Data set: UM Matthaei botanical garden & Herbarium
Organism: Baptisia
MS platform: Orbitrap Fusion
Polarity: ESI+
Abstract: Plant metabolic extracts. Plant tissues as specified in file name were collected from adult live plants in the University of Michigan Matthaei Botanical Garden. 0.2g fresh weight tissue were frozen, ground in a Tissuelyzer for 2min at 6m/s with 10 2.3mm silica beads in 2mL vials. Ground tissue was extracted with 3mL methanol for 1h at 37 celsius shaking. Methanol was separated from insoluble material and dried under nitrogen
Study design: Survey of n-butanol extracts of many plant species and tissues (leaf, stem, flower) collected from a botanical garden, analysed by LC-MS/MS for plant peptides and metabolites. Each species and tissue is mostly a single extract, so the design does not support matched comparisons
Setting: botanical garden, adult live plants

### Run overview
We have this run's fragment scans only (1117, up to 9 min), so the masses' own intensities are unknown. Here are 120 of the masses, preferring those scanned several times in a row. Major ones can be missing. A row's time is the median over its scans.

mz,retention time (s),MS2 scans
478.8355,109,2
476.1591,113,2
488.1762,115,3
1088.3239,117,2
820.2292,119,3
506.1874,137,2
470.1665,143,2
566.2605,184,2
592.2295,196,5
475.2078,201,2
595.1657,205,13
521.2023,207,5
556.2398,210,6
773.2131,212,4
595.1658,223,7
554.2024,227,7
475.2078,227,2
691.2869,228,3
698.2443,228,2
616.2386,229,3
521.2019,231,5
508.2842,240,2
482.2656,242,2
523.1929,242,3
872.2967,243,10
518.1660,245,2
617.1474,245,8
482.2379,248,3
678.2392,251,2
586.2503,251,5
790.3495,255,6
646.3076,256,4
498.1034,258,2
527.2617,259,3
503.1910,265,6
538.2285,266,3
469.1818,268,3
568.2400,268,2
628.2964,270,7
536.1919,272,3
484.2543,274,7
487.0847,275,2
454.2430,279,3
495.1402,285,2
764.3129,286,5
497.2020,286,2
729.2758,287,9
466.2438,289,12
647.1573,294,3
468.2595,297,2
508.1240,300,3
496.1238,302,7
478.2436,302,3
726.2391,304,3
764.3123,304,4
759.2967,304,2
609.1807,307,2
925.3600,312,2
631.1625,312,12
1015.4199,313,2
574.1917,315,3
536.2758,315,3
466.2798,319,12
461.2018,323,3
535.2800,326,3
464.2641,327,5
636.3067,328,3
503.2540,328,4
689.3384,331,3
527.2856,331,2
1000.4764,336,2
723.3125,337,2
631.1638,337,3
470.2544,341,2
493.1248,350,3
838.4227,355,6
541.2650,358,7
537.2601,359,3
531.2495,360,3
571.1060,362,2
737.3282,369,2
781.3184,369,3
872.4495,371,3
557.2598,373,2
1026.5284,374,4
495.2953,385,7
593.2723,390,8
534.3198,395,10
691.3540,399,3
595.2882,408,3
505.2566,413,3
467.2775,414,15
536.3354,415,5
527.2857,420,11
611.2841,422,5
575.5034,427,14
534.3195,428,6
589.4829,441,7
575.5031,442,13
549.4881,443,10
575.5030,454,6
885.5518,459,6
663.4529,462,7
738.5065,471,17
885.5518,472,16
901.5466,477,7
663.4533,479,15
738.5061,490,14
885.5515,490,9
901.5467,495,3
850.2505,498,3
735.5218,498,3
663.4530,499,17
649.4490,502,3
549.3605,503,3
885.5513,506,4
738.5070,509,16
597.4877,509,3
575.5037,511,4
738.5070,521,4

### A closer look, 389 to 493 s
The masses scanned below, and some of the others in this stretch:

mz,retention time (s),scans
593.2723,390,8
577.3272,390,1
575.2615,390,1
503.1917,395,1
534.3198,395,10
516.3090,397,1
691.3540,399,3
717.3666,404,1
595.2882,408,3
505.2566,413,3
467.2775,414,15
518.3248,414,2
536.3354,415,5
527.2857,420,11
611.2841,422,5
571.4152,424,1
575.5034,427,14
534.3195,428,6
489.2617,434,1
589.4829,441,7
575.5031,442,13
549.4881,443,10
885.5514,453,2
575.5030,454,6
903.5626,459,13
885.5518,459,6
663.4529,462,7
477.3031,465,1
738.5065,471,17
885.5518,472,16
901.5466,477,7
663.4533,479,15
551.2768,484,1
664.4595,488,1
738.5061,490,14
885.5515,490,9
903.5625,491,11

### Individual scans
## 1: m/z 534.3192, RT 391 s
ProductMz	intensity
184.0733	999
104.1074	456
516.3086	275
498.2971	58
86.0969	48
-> Likely the lipid PC 18:2 (C26H48NO8P, [M+H]+).
Fragment ions:
516.3086: C26H47NO7P+
498.2971: C26H45NO6P+
184.0733: C5H15NO4P+
104.1074: C5H14NO+
86.0969: C5H12N+

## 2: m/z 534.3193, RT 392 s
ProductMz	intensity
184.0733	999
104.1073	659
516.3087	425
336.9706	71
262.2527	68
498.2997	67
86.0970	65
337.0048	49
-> Likely the lipid PC 18:2 (C26H48NO8P, [M+H]+).
Fragment ions:
516.3087: C26H47NO7P+
498.2997: C26H45NO6P+
262.2527: C18H32N+
184.0733: C5H15NO4P+
104.1073: C5H14NO+
86.0970: C5H12N+

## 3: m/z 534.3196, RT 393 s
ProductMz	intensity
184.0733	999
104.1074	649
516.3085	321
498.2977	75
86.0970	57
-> Likely the lipid PC 18:2 (C26H48NO8P, [M+H]+).
Fragment ions:
516.3085: C26H47NO7P+
498.2977: C26H45NO6P+
184.0733: C5H15NO4P+
104.1074: C5H14NO+
86.0970: C5H12N+

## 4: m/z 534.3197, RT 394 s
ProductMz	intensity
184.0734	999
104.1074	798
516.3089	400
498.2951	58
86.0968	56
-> Likely the lipid PC 18:2 (C26H48NO8P, [M+H]+).
Fragment ions:
516.3089: C26H47NO7P+
184.0734: C5H15NO4P+
104.1074: C5H14NO+
86.0968: C5H12N+

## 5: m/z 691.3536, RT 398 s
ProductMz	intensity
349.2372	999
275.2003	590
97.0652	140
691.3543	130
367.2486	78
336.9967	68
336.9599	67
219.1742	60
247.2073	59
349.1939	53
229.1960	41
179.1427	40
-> Likely formula C33H54O15 ([M+H]+, ion C33H55O15+). Class: Fatty Acyls.
Fragment ions:
691.3543: C33H55O15+ precursor
367.2486: C21H35O5+
349.2372: C21H33O4+
349.1939: C27H25+
275.2003: C18H27O2+
229.1960: C17H25+
219.1742: C15H23O+
179.1427: C12H19O+
97.0652: C6H9O+

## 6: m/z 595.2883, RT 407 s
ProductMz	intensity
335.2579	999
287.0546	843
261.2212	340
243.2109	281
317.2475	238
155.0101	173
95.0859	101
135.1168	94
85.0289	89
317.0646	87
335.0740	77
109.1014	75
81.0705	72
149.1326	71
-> Tentatively the lipid LPI 18:3 (C27H47O12P, [M+H]+).
Fragment ions:
335.2579: C21H35O3+
335.0740: C9H20O11P+
317.2475: C21H33O2+
317.0646: C16H13O7+
287.0546: C15H11O6+
261.2212: C18H29O+
243.2109: C18H27+
155.0101: C3H8O5P+
149.1326: C11H17+
135.1168: C10H15+
109.1014: C8H13+
95.0859: C7H11+
85.0289: C4H5O2+
81.0705: C6H9+

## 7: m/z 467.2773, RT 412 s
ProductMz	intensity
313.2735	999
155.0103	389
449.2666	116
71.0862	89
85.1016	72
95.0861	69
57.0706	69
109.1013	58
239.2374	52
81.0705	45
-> Ion formula probably C22H44O8P+.
Fragment ions:
449.2666: C22H42O7P+
313.2735: C19H37O3+
239.2374: C16H31O+
155.0103: C3H8O5P+
109.1013: C8H13+
95.0861: C7H11+
85.1016: C6H13+
81.0705: C6H9+
71.0862: C5H11+
57.0706: C4H9+

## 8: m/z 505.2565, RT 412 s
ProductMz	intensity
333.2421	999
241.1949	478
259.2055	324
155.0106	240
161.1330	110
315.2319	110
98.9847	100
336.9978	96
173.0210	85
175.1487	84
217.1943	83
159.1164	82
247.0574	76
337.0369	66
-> Likely the lipid LPG 18:4 (C24H41O9P, [M+H]+).
Fragment ions:
333.2421: C21H33O3+
315.2319: C21H31O2+
259.2055: C18H27O+
247.0574: C6H16O8P+
241.1949: C18H25+
217.1943: C16H25+
175.1487: C13H19+
173.0210: C3H10O6P+
161.1330: C12H17+
159.1164: C12H15+
155.0106: C3H8O5P+
98.9847: H4O4P+

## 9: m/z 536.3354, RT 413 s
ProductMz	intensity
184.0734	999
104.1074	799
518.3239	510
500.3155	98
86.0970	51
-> Tentatively the lipid LPC 18:2;O (C26H50NO8P, [M+H]+).
Fragment ions:
518.3239: C26H49NO7P+
500.3155: C26H47NO6P+
184.0734: C5H15NO4P+
104.1074: C5H14NO+
86.0970: C5H12N+

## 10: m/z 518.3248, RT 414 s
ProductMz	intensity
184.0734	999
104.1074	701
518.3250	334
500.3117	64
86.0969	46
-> Elutes with scan 9, and the two masses fit one molecule, C26H50NO8P, as [M+H]+ there and [M+H-H2O]+ here. Going by this scan only: Lipid: LPC 18:3 (C26H48NO7P, [M+H]+). Double-bond position and branching are not determined.
Fragment ions:
518.3250: C26H49NO7P+ precursor
184.0734: C5H15NO4P+
104.1074: C5H14NO+
86.0969: C5H12N+

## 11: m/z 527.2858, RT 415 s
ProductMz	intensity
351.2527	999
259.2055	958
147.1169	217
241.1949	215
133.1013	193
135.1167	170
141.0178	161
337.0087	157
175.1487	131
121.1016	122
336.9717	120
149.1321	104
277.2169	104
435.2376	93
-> Composition C27H43O10+; not identified further.
Fragment ions:
435.2376: C24H35O7+
351.2527: C21H35O4+
277.2169: C18H29O2+
259.2055: C18H27O+
241.1949: C18H25+
175.1487: C13H19+
149.1321: C11H17+
147.1169: C11H15+
141.0178: C6H5O4+
135.1167: C10H15+
133.1013: C10H13+
121.1016: C9H13+

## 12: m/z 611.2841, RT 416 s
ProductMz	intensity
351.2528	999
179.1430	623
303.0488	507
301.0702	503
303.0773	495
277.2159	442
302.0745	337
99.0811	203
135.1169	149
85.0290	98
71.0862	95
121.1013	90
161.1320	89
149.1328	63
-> Tentatively the lipid PI 18:2 (C27H47O13P, [M+H]+). A better scan would help confirm this.
Fragment ions:
351.2528: C21H35O4+
303.0773: C16H16O4P+
303.0488: C8H16O10P+
301.0702: C16H13O6+
277.2159: C18H29O2+
179.1430: C12H19O+
161.1320: C12H17+
149.1328: C11H17+
135.1169: C10H15+
121.1013: C9H13+
99.0811: C6H11O+
85.0290: C4H5O2+
71.0862: C5H11+

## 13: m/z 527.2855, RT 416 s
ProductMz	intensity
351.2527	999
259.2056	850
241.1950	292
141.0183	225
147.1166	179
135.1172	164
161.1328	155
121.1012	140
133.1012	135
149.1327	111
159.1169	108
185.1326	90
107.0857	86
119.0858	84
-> Composition C27H43O10+; not identified further.
Fragment ions:
351.2527: C21H35O4+
259.2056: C18H27O+
241.1950: C18H25+
185.1326: C14H17+
161.1328: C12H17+
159.1169: C12H15+
149.1327: C11H17+
147.1166: C11H15+
141.0183: C6H5O4+
135.1172: C10H15+
133.1012: C10H13+
121.1012: C9H13+
119.0858: C9H11+
107.0857: C8H11+

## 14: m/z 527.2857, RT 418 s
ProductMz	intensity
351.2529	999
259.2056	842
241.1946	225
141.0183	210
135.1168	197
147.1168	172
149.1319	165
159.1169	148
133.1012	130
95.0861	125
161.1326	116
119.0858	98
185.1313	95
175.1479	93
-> Composition C27H43O10+; not identified further.
Fragment ions:
351.2529: C21H35O4+
259.2056: C18H27O+
241.1946: C18H25+
175.1479: C13H19+
161.1326: C12H17+
159.1169: C12H15+
149.1319: C11H17+
147.1168: C11H15+
141.0183: C6H5O4+
135.1168: C10H15+
133.1012: C10H13+
119.0858: C9H11+
95.0861: C7H11+

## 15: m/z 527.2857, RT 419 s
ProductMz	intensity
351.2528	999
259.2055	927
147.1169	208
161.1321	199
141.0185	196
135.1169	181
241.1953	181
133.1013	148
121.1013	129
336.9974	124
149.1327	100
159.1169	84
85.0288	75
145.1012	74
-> Composition C27H43O10+; not identified further.
Fragment ions:
351.2528: C21H35O4+
259.2055: C18H27O+
241.1953: C18H25+
161.1321: C12H17+
159.1169: C12H15+
149.1327: C11H17+
147.1169: C11H15+
145.1012: C11H13+
141.0185: C6H5O4+
135.1169: C10H15+
133.1013: C10H13+
121.1013: C9H13+
85.0288: C4H5O2+

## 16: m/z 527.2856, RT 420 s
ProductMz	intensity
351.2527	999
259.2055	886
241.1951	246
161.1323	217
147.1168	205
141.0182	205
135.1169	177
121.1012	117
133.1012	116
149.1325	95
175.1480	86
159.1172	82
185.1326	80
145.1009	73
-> Composition C27H43O10+; not identified further.
Fragment ions:
351.2527: C21H35O4+
259.2055: C18H27O+
241.1951: C18H25+
185.1326: C14H17+
175.1480: C13H19+
161.1323: C12H17+
159.1172: C12H15+
149.1325: C11H17+
147.1168: C11H15+
145.1009: C11H13+
141.0182: C6H5O4+
135.1169: C10H15+
133.1012: C10H13+
121.1012: C9H13+

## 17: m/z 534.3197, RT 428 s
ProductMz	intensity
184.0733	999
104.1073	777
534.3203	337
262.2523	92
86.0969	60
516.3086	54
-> Likely the lipid PC 18:2 (C26H48NO8P, [M+H]+).
Fragment ions:
534.3203: C26H49NO8P+ precursor
516.3086: C26H47NO7P+
262.2523: C18H32N+
184.0733: C5H15NO4P+
104.1073: C5H14NO+
86.0969: C5H12N+

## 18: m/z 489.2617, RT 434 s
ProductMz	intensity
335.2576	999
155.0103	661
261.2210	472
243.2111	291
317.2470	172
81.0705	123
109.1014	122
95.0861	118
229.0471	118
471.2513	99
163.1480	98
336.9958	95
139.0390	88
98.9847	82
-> Ion formula probably C24H42O8P+.
Fragment ions:
471.2513: C24H40O7P+
335.2576: C21H35O3+
317.2470: C21H33O2+
261.2210: C18H29O+
243.2111: C18H27+
229.0471: C6H14O7P+
163.1480: C12H19+
155.0103: C3H8O5P+
139.0390: C7H7O3+
109.1014: C8H13+
98.9847: H4O4P+
95.0861: C7H11+
81.0705: C6H9+

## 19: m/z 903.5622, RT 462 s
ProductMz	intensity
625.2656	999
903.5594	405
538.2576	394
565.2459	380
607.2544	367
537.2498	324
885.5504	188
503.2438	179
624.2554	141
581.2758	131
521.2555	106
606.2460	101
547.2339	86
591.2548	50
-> [M+H]+ of C55H74N4O7; a weak lead is C=Cc1c(C)c2cc3nc(c4c5nc(cc6[nH]c(cc1[nH]2)c(C)c6CC)C(C)=C5C(=O)OC4(O)C(=O)OC)C(CCC(=O)OCC=C(C)CCCC(C)CCCC(C)CCCC(C)C)C3C or something close to it. Class: Tetrapyrroles and derivatives.
Fragment ions:
903.5594: C55H75N4O7+ precursor
885.5504: C55H73N4O6+
625.2656: C35H37N4O7+
607.2544: C35H35N4O6+
606.2460: C35H34N4O6+•
581.2758: C34H37N4O5+
565.2459: C33H33N4O5+
547.2339: C33H31N4O4+
537.2498: C32H33N4O4+

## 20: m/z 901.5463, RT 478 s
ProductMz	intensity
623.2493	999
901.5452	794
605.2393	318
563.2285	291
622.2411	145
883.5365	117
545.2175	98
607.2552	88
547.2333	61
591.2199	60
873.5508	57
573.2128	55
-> Ion formula probably C55H73N4O7+.
Chance of each structure for C55H72N4O7 [M+H]+:
C=CC1=C(C)C2=NC1=CC1=NC(=C(CC)C1=CO)C=c1[nH]c3c(c1C)C(=O)C(O)(C(=O)OC)C=3C1=NC(=C2)C(C)C1CCC(=O)OCC=C(C)CCCC(C)CCCC(C)CCCC(C)C 50%
other 50%
Fragment ions:
901.5452: C55H73N4O7+ precursor
883.5365: C55H71N4O6+
873.5508: C54H73N4O6+
623.2493: C35H35N4O7+
622.2411: C35H34N4O7+•
607.2552: C35H35N4O6+
605.2393: C35H33N4O6+
573.2128: C34H29N4O5+
563.2285: C33H31N4O5+
547.2333: C33H31N4O4+
545.2175: C33H29N4O4+

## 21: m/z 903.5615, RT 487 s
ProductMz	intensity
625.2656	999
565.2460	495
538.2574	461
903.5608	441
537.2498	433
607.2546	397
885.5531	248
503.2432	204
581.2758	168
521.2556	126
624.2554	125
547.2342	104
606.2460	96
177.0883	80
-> [M+H]+ of C55H74N4O7; a weak lead is C=Cc1c(C)c2cc3nc(c4c5nc(cc6[nH]c(cc1[nH]2)c(C)c6CC)C(C)=C5C(=O)OC4(O)C(=O)OC)C(CCC(=O)OCC=C(C)CCCC(C)CCCC(C)CCCC(C)C)C3C or something close to it. Class: Tetrapyrroles and derivatives.
Fragment ions:
903.5608: C55H75N4O7+ precursor
885.5531: C55H73N4O6+
625.2656: C35H37N4O7+
607.2546: C35H35N4O6+
581.2758: C34H37N4O5+
565.2460: C33H33N4O5+
547.2342: C33H31N4O4+
537.2498: C32H33N4O4+

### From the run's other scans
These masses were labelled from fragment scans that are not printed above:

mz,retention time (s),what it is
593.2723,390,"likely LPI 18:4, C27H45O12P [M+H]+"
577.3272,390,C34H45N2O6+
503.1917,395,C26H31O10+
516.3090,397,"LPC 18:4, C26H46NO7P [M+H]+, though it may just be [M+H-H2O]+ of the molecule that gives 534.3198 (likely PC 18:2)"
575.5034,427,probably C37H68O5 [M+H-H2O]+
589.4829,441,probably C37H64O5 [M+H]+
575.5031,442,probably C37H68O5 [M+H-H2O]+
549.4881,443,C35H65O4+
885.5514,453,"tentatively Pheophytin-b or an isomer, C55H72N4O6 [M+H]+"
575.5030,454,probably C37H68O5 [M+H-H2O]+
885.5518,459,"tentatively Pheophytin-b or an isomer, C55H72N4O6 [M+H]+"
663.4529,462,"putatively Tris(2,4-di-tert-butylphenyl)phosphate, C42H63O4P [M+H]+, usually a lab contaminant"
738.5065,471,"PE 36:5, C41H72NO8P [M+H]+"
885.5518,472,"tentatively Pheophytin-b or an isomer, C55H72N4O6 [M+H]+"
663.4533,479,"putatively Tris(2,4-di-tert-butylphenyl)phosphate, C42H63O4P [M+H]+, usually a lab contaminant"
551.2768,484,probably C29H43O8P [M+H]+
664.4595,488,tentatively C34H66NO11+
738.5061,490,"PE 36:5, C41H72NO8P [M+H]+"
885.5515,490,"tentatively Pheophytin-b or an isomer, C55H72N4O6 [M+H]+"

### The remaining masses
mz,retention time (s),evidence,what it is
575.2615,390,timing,probably [M+H-H2O]+ of the molecule that gives 593.2723 (likely LPI 18:4)
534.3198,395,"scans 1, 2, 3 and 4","likely PC 18:2, C26H48NO8P [M+H]+"
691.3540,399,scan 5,probably C33H54O15 [M+H]+
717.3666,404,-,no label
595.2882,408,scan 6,"tentatively LPI 18:3, C27H47O12P [M+H]+"
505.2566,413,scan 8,"likely LPG 18:4, C24H41O9P [M+H]+"
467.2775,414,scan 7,tentatively C22H44O8P+
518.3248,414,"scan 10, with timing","LPC 18:3, C26H48NO7P [M+H]+, though it may just be [M+H-H2O]+ of the molecule that gives 536.3354 (tentatively LPC 18:2;O)"
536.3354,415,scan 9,"tentatively LPC 18:2;O, C26H50NO8P [M+H]+"
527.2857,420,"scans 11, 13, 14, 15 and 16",C27H43O10+
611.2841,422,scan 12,"tentatively PI 18:2, C27H47O13P [M+H]+"
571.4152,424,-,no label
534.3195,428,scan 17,"likely PC 18:2, C26H48NO8P [M+H]+"
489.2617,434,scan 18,tentatively C24H42O8P+
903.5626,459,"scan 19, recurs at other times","tentatively C=Cc1c(C)c2cc3nc(c4c5nc(cc6[nH]c(cc1[nH]2)c(C)c6CC)C(C)=C5C(=O)OC4(O)C(=O)OC)C(CCC(=O)OCC=C(C)CCCC(C)CCCC(C)CCCC(C)C)C3C or an isomer, C55H74N4O7 [M+H]+ (perhaps background, or a peak's tail)"
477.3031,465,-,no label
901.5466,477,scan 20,tentatively C55H73N4O7+
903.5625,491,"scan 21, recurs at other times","tentatively C=Cc1c(C)c2cc3nc(c4c5nc(cc6[nH]c(cc1[nH]2)c(C)c6CC)C(C)=C5C(=O)OC4(O)C(=O)OC)C(CCC(=O)OCC=C(C)CCCC(C)CCCC(C)CCCC(C)C)C3C or an isomer, C55H74N4O7 [M+H]+ (perhaps background, or a peak's tail)"

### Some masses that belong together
- At 390 s, 2 masses probably come from one molecule, likely LPI 18:4 (C27H45O12P): 593.2723 [M+H]+ and 575.2615 [M+H-H2O]+.